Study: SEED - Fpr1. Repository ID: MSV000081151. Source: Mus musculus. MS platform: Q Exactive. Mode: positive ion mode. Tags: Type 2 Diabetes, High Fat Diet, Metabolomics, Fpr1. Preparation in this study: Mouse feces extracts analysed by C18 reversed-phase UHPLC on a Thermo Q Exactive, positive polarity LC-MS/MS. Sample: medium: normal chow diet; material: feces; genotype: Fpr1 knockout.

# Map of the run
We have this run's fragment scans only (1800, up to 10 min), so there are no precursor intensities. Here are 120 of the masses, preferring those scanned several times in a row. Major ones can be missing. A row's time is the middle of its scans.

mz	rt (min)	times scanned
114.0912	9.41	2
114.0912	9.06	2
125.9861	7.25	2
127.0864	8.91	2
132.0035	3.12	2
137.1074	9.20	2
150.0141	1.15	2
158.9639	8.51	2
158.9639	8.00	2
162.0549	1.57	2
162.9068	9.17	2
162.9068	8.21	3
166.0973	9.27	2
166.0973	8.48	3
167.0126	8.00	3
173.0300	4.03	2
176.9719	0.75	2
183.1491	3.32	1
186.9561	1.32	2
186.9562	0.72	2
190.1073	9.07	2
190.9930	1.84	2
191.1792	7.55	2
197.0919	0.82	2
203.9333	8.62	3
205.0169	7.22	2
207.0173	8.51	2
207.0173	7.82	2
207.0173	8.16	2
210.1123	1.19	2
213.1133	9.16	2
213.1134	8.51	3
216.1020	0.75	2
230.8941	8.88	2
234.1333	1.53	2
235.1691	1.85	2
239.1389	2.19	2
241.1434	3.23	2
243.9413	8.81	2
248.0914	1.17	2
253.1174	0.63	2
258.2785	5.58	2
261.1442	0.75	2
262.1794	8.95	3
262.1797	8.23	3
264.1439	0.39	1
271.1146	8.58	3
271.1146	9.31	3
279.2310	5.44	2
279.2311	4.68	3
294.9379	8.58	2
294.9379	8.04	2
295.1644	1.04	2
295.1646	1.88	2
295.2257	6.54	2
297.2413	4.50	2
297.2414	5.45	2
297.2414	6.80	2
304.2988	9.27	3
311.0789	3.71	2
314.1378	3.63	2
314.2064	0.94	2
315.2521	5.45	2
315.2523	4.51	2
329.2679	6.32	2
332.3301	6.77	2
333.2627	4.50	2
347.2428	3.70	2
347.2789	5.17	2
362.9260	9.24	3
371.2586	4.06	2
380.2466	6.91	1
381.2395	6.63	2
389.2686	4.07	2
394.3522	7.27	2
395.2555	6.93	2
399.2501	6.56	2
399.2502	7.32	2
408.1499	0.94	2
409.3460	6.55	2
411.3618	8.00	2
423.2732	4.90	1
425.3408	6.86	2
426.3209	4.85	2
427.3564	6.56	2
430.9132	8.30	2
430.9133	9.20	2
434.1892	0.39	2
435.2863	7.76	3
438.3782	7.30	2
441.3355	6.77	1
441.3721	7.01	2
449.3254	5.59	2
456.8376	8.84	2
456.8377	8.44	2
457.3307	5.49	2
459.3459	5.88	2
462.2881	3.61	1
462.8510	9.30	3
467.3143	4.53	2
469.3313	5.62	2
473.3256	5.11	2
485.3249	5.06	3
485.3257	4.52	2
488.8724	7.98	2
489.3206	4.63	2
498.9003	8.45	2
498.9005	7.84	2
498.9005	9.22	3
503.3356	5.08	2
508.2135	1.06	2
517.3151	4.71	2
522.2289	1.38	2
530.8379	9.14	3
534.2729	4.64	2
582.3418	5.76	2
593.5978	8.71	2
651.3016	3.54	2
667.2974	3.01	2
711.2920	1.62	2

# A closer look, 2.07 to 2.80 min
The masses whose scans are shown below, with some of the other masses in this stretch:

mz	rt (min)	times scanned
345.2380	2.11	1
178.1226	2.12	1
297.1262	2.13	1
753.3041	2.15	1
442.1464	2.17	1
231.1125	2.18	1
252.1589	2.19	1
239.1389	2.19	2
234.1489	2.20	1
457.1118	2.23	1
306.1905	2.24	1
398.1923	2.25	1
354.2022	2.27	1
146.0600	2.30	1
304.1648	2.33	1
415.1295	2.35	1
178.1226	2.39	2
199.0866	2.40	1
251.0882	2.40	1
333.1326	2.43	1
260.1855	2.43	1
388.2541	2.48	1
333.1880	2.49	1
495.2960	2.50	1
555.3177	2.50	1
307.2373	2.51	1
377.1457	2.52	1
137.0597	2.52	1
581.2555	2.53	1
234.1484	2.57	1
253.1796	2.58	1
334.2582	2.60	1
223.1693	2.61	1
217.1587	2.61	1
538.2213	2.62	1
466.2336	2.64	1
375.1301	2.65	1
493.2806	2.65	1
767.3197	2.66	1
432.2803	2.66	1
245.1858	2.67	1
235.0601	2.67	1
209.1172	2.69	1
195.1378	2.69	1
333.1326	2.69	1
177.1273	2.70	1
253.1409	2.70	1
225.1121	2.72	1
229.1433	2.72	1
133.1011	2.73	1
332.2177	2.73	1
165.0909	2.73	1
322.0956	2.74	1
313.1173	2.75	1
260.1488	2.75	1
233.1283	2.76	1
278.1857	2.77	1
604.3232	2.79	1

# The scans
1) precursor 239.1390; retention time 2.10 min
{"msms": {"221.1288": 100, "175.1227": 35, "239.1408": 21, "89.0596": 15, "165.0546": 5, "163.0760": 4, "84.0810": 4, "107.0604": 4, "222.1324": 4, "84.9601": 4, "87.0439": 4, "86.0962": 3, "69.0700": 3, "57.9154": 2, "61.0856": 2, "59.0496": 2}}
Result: Likely formula C12H18N2O3 ([M+H]+, ion C12H19N2O3+). (p = 0.93). Likely class: Carboxylic acids and derivatives.
Peak formulas, by exact mass:
  84.0810 C5H10N+
  163.0760 C10H11O2+ loss of C2H8N2O
  165.0546 C9H9O3+ loss of C3H10N2
  175.1227 C11H15N2+ loss of CH2O2 + H2O
  221.1288 C12H17N2O2+ loss of H2O
  239.1408 precursor

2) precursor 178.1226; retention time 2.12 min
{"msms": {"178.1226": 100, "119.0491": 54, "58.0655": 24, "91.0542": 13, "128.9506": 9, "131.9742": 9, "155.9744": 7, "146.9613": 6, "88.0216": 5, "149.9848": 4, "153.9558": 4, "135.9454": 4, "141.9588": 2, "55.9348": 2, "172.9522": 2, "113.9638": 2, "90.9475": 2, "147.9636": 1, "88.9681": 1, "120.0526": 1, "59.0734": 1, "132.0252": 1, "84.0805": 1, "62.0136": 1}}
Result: The ion is C11H16NO+. (p = 1.00).
Peak formulas, by exact mass:
  58.0655 C3H8N+
  91.0542 C7H7+ loss of C4H9NO
  119.0491 C8H7O+ loss of C3H9N
  178.1226 precursor
Chance of each structure for C11H16NO [M]+:
  (2-formylphenyl)methyl-trimethylazanium, C[N+](C)(C)Cc1ccccc1C=O 14%
  trimethyl(phenacyl)azanium, C[N+](C)(C)CC(=O)c1ccccc1 14%
  (3-formylphenyl)methyl-trimethylazanium, C[N+](C)(C)Cc1cccc(C=O)c1 11%
  (4-formylphenyl)methyl-trimethylazanium, C[N+](C)(C)Cc1ccc(C=O)cc1 7%
  none of these 54%

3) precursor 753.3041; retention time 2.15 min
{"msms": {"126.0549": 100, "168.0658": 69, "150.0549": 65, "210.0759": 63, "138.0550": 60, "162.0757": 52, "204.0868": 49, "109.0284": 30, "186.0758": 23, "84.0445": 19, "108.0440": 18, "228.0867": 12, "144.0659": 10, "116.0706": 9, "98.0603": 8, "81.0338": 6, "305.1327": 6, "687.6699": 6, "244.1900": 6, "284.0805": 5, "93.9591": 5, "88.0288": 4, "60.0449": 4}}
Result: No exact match. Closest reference: (NAG)(DAM)-Ae, CC(=O)NC1C(OC2C(COC(C)=O)OC(O)C(NC(C)=O)C2OC(C)C(=O)NC(C)C(=O)NC(CCC(=O)O)C(=O)O)OC(CO)C(O)C1O ([M+H]+ 739.2880), shifted by +14.0157 (+CH2). Likely C30H48N4O18, observed as [M+H]+. Treat the relationship as a lead only.
Peak formulas, by exact mass:
  84.0445 C4H6NO+
  98.0603 C5H8NO+
  108.0440 C6H6NO+
  109.0284 C6H5O2+
  116.0706 C5H10NO2+
  126.0549 C6H8NO2+
  138.0550 C7H8NO2+
  144.0659 C6H10NO3+
  150.0549 C8H8NO2+
  162.0757 C6H12NO4+
  168.0658 C8H10NO3+
  186.0758 C8H12NO4+
  210.0759 C10H12NO4+
  228.0867 C10H14NO5+

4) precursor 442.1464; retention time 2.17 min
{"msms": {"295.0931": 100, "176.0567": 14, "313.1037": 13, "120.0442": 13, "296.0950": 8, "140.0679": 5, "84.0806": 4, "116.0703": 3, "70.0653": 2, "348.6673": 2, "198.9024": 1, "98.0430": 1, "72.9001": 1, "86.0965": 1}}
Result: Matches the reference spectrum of folic acid. Formula C19H19N7O6, ion [M+H]+, structure Nc1nc(=O)c2nc(CNc3ccc(C(=O)NC(CCC(=O)O)C(=O)O)cc3)cnc2[nH]1.
Peak formulas, by exact mass:
  120.0442 C7H6NO+
  176.0567 C7H6N5O+ (*Cc1cnc2[nH]c(N)nc(=O)c2n1)
  313.1037 C14H13N6O3+

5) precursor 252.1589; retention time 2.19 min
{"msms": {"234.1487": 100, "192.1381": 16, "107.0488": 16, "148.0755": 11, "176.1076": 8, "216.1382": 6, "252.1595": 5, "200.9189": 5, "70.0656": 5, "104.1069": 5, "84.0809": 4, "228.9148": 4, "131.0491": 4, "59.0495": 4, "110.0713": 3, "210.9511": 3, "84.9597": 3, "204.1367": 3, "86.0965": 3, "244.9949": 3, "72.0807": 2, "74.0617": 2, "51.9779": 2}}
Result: The ion is C14H22NO3+. (p = 0.99).
Peak formulas, by exact mass:
  70.0656 C4H8N+
  84.0809 C5H10N+
  104.1069 C5H14NO+
  107.0488 C7H7O+
  148.0755 C9H10NO+
  176.1076 C11H14NO+ loss of C3H8O2
  192.1381 C12H18NO+ loss of C2H4O2
  216.1382 C14H18NO+ loss of 2 H2O
  234.1487 C14H20NO2+ loss of H2O
  252.1595 precursor

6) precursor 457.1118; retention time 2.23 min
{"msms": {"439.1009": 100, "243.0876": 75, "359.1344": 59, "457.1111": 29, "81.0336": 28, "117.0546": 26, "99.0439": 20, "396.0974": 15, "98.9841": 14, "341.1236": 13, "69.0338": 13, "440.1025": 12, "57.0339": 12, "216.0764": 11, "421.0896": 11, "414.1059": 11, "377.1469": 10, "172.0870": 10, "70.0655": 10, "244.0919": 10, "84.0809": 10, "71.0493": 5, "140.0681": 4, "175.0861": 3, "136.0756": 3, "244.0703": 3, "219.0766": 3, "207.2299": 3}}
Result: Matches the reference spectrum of flavin mononucleotide. Formula C17H21N4O9P, ion [M+H]+, structure n1(CC(O)C(O)C(O)COP(=O)(O)O)c2nc(=O)[nH]c(=O)c-2nc2cc(C)c(C)cc21. No standard was run, so an isomer is possible.
Peak formulas, by exact mass:
  57.0339 C3H5O+
  69.0338 C4H5O+
  70.0655 C4H8N+
  71.0493 C4H7O+
  81.0336 C5H5O+
  84.0809 C5H10N+
  98.9841 H4O4P+
  99.0439 C5H7O2+
  117.0546 C5H9O3+
  172.0870 C10H10N3+
  216.0764 C11H10N3O2+
  359.1344 C17H19N4O5+ loss of H3PO4
  377.1469 C17H21N4O6+ loss of HPO3
  396.0974 C16H19N3O7P+ loss of CH3NO2
  414.1059 C16H21N3O8P+ loss of HNCO
  421.0896 C17H18N4O7P+ loss of 2 H2O
  439.1009 C17H20N4O8P+ loss of H2O
  457.1111 precursor

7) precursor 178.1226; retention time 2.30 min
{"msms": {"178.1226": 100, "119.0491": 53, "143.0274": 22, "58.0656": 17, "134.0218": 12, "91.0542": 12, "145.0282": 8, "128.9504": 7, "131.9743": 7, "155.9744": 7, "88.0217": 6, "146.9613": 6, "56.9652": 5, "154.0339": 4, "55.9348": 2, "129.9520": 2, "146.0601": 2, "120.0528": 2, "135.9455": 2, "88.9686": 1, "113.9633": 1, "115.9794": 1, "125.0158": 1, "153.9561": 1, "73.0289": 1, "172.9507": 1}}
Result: Likely formula C11H15NO ([M+H]+, ion C11H16NO+). (p = 0.95).
Peak formulas, by exact mass:
  58.0656 C3H8N+
  91.0542 C7H7+ loss of C4H9NO
  119.0491 C8H7O+ loss of C3H9N
  178.1226 precursor

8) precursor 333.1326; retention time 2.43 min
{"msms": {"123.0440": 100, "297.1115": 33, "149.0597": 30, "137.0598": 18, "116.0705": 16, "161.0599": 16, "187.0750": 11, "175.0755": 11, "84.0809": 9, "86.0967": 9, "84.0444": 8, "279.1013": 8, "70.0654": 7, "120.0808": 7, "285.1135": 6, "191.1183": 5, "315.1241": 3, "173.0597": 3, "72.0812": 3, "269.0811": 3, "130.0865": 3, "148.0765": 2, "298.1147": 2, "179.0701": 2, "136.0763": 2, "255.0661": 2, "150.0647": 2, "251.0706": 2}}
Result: The ion is C18H21O6+. (p = 0.98).
Peak formulas, by exact mass:
  123.0440 C7H7O2+
  137.0598 C8H9O2+
  149.0597 C9H9O2+
  161.0599 C10H9O2+
  175.0755 C11H11O2+
  187.0750 C12H11O2+
  279.1013 C18H15O3+ loss of 3 H2O
  285.1135 C17H17O4+ loss of CH4O2
  297.1115 C18H17O4+ loss of 2 H2O

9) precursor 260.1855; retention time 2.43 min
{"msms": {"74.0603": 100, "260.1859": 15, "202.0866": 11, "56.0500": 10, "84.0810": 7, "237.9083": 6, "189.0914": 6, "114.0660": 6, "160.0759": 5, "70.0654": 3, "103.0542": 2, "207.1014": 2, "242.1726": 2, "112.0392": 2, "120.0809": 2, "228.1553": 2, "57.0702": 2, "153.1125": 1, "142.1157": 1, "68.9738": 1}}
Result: Ion formula probably C13H26NO4+. (p = 0.63).
Peak formulas, by exact mass:
  56.0500 C3H6N+
  74.0603 C3H8NO+
  84.0810 C5H10N+
  260.1859 precursor

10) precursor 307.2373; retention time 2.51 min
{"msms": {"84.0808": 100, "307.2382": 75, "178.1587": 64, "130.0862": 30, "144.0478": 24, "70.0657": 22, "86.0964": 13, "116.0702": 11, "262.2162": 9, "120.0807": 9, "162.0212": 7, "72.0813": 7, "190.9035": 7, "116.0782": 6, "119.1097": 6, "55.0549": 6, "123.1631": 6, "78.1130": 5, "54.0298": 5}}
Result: The ion is C18H31N2O2+. (p = 0.98). Likely class: Carboxylic acids and derivatives.
Peak formulas, by exact mass:
  55.0549 C4H7+
  70.0657 C4H8N+
  72.0813 C4H10N+
  84.0808 C5H10N+
  86.0964 C5H12N+
  116.0702 C5H10NO2+
  120.0807 C8H10N+
  130.0862 C6H12NO2+
  178.1587 C12H20N+
  262.2162 C17H28NO+ loss of CH3NO
  307.2382 precursor

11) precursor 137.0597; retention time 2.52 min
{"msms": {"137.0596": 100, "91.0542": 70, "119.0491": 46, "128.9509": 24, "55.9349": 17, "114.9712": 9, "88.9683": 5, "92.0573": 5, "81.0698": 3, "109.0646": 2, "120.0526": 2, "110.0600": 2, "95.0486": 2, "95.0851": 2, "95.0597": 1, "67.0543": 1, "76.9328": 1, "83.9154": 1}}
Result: Likely formula C8H8O2 ([M+H]+, ion C8H9O2+). (p = 0.98).
Peak formulas, by exact mass:
  91.0542 C7H7+ loss of CH2O2
  119.0491 C8H7O+ loss of H2O
  137.0596 precursor
Chance of each structure for C8H8O2 [M+H]+:
  Phenylacetic acid, O=C(O)Cc1ccccc1 34%
  2'-Hydroxyacetophenone, CC(=O)c1ccccc1O 5%
  3,4-Dihydroxystyrene, C=Cc1ccc(O)c(O)c1 4%
  none of these 57%

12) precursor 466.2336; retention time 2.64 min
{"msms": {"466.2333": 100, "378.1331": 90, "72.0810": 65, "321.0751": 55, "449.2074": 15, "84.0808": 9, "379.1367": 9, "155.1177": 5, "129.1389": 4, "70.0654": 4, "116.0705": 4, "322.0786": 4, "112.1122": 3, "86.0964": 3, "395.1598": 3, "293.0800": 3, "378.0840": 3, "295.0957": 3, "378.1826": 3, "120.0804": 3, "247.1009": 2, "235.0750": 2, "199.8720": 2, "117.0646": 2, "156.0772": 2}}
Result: Precursor loses NH3 to 449.2074. Ranked ion formulas (unconfirmed): C26H32N3O5+, score 0.88. If C26H32N3O5+: peaks explained: 449.2074 C26H29N2O5+, 378.1331 C22H20NO5+, 321.0751 C19H13O5+, 155.1177 C8H15N2O+, 129.1389 C7H17N2+, 116.0705 C5H10NO2+, 84.0808 C5H10N+, 72.0810 C4H10N+, 70.0654 C4H8N+.

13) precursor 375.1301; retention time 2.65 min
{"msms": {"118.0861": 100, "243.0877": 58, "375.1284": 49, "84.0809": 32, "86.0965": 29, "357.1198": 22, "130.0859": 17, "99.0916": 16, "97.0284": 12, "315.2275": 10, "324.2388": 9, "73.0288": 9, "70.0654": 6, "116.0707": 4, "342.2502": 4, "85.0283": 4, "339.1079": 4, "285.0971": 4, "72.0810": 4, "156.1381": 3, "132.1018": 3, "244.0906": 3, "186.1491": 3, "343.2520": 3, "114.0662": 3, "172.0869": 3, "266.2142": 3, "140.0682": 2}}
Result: Likely formula C17H18N4O6 ([M+H]+, ion C17H19N4O6+). A better scan would help confirm this. (p = 0.78).
Peak formulas, by exact mass:
  70.0654 C4H8N+
  73.0288 C3H5O2+
  84.0809 C5H10N+
  85.0283 C4H5O2+
  86.0965 C5H12N+
  97.0284 C5H5O2+
  99.0916 C5H11N2+
  116.0707 C5H10NO2+
  118.0861 C5H12NO2+
  130.0859 C6H12NO2+
  243.0877 C12H11N4O2+
  357.1198 C17H17N4O5+ loss of H2O
  375.1284 precursor
Chance of each structure for C17H18N4O6 [M+H]+:
  Vitamin B2 aldehyde, Cc1cc2nc3c(=O)[nH]c(=O)nc-3n(CC(O)C(O)C(O)C=O)c2cc1C 27%
  Cc1cc2nc3c(=O)[nH]c(=O)nc-3n(CC3OC(O)C(O)C3O)c2cc1C 10%
  none of these 63%

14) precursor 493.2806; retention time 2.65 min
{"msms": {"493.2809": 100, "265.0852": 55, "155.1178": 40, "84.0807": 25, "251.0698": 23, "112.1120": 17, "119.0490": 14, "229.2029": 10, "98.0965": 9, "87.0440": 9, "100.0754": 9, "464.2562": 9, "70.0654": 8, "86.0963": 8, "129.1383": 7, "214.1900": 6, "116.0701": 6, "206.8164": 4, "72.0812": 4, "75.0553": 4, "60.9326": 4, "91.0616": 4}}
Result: Tentatively O=C1C2c3cc(ccc3OC2c2ccc(O)cc2)C2CC(O)=NCCCN1CCCCNCCCN2 or a related isomer (C28H36N4O4, [M+H]+). (p = 0.51).
Peak formulas, by exact mass:
  70.0654 C4H8N+
  72.0812 C4H10N+
  75.0553 C2H7N2O+
  84.0807 C5H10N+
  86.0963 C5H12N+
  87.0440 C4H7O2+
  98.0965 C6H12N+
  100.0754 C5H10NO+
  112.1120 C7H14N+
  116.0701 C5H10NO2+
  119.0490 C8H7O+
  129.1383 C7H17N2+
  155.1178 C8H15N2O+
  229.2029 C11H25N4O+
  251.0698 C16H11O3+
  265.0852 C17H13O3+
  464.2562 C27H34N3O4+ loss of CH3N
  493.2809 precursor
Chance of each structure for C28H36N4O4 [M+H]+:
  O=C1C2c3cc(ccc3OC2c2ccc(O)cc2)C2CC(O)=NCCCN1CCCCNCCCN2 37%
  O=C1CC2NCCCNCCCCN(CCCN1)C(=O)C=Cc1ccc(O)c(c1)Oc1ccc2cc1 6%
  O=C1CC2NCCCCNCCCN(CCCN1)C(=O)C1c3cc2ccc3OC1c1ccc(O)cc1 4%
  O=C1CC2NCCCNCCCCN(CCCN1)C(=O)C1c3c(cccc32)OC1c1ccc(O)cc1 4%
  none of these 49%

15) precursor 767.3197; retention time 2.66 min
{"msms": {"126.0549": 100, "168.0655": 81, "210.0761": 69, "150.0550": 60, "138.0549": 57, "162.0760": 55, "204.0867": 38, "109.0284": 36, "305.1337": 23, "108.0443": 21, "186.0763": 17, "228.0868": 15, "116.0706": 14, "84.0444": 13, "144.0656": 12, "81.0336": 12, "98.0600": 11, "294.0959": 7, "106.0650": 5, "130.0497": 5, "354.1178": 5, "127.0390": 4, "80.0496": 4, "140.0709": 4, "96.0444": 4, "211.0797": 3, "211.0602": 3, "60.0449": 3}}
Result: Low-mass fragments fit 144.0656 C6H10NO3+, 116.0706 C5H10NO2+, 84.0444 C4H6NO+, 81.0336 C5H5O+.

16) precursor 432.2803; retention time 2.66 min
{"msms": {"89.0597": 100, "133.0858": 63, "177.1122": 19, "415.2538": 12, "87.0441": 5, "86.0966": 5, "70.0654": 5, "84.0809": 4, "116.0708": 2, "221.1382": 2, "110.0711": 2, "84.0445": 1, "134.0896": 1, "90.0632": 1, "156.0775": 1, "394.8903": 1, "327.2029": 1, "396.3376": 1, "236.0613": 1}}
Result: [M+NH4]+ of C18H38O10, probably Nonaethylene glycol, OCCOCCOCCOCCOCCOCCOCCOCCOCCO. (p = 0.87). Likely class: Organooxygen compounds.
Peak formulas, by exact mass:
  87.0441 C4H7O2+
  89.0597 C4H9O2+ (*CCOCCO)
  133.0858 C6H13O3+ (*CCOCCOCCO)
  177.1122 C8H17O4+ (*CCOCCOCCOCCO)
  415.2538 C18H39O10+ loss of NH3
Chance of each structure for C18H38O10 [M+NH4]+:
  Nonaethylene glycol, OCCOCCOCCOCCOCCOCCOCCOCCOCCO 87%
  none of these 13%

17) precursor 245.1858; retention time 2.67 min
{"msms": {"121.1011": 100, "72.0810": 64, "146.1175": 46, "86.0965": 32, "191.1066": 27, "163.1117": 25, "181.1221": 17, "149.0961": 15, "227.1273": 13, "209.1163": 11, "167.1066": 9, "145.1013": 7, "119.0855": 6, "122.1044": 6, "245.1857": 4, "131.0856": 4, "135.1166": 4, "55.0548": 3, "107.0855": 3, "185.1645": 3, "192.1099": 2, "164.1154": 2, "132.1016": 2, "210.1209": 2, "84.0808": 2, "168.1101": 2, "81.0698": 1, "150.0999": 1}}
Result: Likely formula C12H24N2O3 ([M+H]+, ion C12H25N2O3+). (p = 0.93). Likely class: Carboxylic acids and derivatives. A better scan would help confirm this.
Peak formulas, by exact mass:
  72.0810 C4H10N+
  86.0965 C5H12N+
  119.0855 C9H11+
  121.1011 C9H13+
  131.0856 C10H11+
  135.1166 C10H15+
  145.1013 C11H13+
  146.1175 C7H16NO2+ loss of C5H9NO
  149.0961 C10H13O+
  163.1117 C11H15O+
  167.1066 C10H15O2+
  181.1221 C11H17O2+
  245.1857 precursor

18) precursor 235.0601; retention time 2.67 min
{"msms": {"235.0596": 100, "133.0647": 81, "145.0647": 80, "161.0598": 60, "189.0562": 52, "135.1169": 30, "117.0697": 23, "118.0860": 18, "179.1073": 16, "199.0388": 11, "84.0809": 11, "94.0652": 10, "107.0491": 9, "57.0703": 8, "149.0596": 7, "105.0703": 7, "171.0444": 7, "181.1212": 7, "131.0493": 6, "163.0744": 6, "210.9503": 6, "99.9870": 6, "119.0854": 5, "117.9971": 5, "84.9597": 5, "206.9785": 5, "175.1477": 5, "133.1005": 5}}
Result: Precursor loses 2 H2O to 199.0388, C2H2O3 to 161.0598. Low-mass fragments fit 118.0860 C5H12NO2+, 117.0697 C9H9+, 105.0703 C8H9+, 84.0809 C5H10N+, 57.0703 C4H9+.

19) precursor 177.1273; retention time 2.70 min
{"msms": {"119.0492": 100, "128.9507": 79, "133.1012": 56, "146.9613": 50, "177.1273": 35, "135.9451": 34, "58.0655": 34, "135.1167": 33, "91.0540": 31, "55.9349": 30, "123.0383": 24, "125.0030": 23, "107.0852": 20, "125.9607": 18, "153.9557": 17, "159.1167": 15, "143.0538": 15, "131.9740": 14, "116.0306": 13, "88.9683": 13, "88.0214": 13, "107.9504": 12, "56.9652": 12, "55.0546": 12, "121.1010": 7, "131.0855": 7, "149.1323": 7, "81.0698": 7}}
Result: The ion is C12H17O+. Some main peaks are unassigned, so the spectrum may be mixed.

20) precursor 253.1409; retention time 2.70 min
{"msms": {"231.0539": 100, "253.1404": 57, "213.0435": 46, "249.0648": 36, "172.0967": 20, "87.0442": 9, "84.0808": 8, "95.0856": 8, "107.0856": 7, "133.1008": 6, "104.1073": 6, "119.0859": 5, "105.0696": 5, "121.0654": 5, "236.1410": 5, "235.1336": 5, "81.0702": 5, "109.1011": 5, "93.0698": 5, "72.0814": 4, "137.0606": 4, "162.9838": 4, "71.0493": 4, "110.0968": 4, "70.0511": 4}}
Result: Ion formula probably C12H22NaO4+. Another ion of the same compound would help confirm this. Some main peaks are unassigned, so the spectrum may be mixed.

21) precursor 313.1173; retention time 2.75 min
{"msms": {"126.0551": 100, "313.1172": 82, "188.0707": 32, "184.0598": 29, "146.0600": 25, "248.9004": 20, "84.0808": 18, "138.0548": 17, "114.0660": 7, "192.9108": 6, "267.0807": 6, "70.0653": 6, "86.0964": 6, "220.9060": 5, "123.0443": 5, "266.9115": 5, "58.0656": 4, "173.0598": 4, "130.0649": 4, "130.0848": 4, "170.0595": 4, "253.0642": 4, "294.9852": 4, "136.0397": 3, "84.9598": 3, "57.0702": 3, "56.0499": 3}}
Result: Likely formula C17H16N2O4 ([M+H]+, ion C17H17N2O4+). (p = 0.95).
Peak formulas, by exact mass:
  58.0656 C3H8N+
  70.0653 C4H8N+
  84.0808 C5H10N+
  123.0443 C7H7O2+
  126.0551 C6H8NO2+
  130.0649 C9H8N+
  138.0548 C7H8NO2+
  146.0600 C9H8NO+
  173.0598 C11H9O2+
  184.0598 C8H10NO4+
  188.0707 C11H10NO2+
  313.1172 precursor
Chance of each structure for C17H16N2O4 [M+H]+:
  Calipyridone C, Cc1cc(O)cc(=O)n1C(Cc1c[nH]c2ccccc12)C(=O)O 50%
  2-(2,6-dihydroxyanilino)-3-(1H-indol-3-yl)propanoic acid, O=C(O)C(Cc1c[nH]c2ccccc12)Nc1c(O)cccc1O 3%
  none of these 47%

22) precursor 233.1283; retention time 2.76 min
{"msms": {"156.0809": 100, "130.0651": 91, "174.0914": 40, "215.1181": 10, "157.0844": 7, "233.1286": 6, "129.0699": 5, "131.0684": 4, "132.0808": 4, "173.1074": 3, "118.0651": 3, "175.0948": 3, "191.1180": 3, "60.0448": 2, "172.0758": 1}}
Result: The ion is C13H17N2O2+. (p = 1.00).
Peak formulas, by exact mass:
  129.0699 C10H9+
  130.0651 C9H8N+
  156.0809 C11H10N+ loss of C2H7NO2
  174.0914 C11H12NO+ loss of C2H5NO
  215.1181 C13H15N2O+ loss of H2O
  233.1286 precursor

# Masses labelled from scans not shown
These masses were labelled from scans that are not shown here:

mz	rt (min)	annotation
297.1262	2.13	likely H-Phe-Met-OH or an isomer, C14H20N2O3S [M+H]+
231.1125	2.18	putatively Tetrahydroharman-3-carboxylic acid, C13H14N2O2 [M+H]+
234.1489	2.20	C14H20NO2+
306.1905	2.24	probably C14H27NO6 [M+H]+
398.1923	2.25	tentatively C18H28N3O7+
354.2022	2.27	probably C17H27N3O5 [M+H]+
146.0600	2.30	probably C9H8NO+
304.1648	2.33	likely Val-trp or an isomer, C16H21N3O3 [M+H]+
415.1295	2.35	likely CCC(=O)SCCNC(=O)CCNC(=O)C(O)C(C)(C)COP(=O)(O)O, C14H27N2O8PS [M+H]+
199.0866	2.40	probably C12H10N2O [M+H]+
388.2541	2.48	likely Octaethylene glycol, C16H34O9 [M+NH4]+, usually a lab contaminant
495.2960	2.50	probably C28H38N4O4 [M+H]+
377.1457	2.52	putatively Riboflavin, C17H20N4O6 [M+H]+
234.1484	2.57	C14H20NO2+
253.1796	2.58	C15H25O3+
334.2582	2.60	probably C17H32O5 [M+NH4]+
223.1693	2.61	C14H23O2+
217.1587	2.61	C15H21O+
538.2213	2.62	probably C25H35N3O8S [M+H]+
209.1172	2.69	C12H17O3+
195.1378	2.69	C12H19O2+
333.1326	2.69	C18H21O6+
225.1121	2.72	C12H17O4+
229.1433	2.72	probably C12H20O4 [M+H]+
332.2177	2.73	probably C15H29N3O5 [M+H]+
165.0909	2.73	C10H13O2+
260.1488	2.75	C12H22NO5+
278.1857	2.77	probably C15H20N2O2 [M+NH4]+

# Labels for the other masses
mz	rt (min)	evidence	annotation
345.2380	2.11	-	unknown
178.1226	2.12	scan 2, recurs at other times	C11H16NO+ (perhaps background, or a peak's tail)
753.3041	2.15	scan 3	probably C30H48N4O18 [M+H]+
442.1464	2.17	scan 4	putatively folic acid, C19H19N7O6 [M+H]+
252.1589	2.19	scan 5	C14H22NO3+
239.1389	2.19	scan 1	probably C12H18N2O3 [M+H]+
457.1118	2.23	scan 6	putatively flavin mononucleotide, C17H21N4O9P [M+H]+
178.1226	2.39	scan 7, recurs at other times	probably C11H15NO [M+H]+ (perhaps background, or a peak's tail)
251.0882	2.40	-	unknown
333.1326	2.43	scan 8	C18H21O6+
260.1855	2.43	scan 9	tentatively C13H26NO4+
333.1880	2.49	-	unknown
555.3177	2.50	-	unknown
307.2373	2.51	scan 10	C18H31N2O2+
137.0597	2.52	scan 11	probably C8H8O2 [M+H]+
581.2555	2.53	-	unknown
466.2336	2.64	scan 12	unknown
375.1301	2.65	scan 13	probably C17H18N4O6 [M+H]+
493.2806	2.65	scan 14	tentatively O=C1C2c3cc(ccc3OC2c2ccc(O)cc2)C2CC(O)=NCCCN1CCCCNCCCN2 or an isomer, C28H36N4O4 [M+H]+
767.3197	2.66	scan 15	unknown
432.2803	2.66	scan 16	likely Nonaethylene glycol, C18H38O10 [M+NH4]+, usually a lab contaminant
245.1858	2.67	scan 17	probably C12H24N2O3 [M+H]+
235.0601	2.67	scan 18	unknown
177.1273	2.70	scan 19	probably C12H17O+ (the spectrum may be mixed)
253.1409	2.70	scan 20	tentatively C12H22NaO4+ (the spectrum may be mixed)
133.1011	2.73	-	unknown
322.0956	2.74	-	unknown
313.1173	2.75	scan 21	probably C17H16N2O4 [M+H]+
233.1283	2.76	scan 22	C13H17N2O2+
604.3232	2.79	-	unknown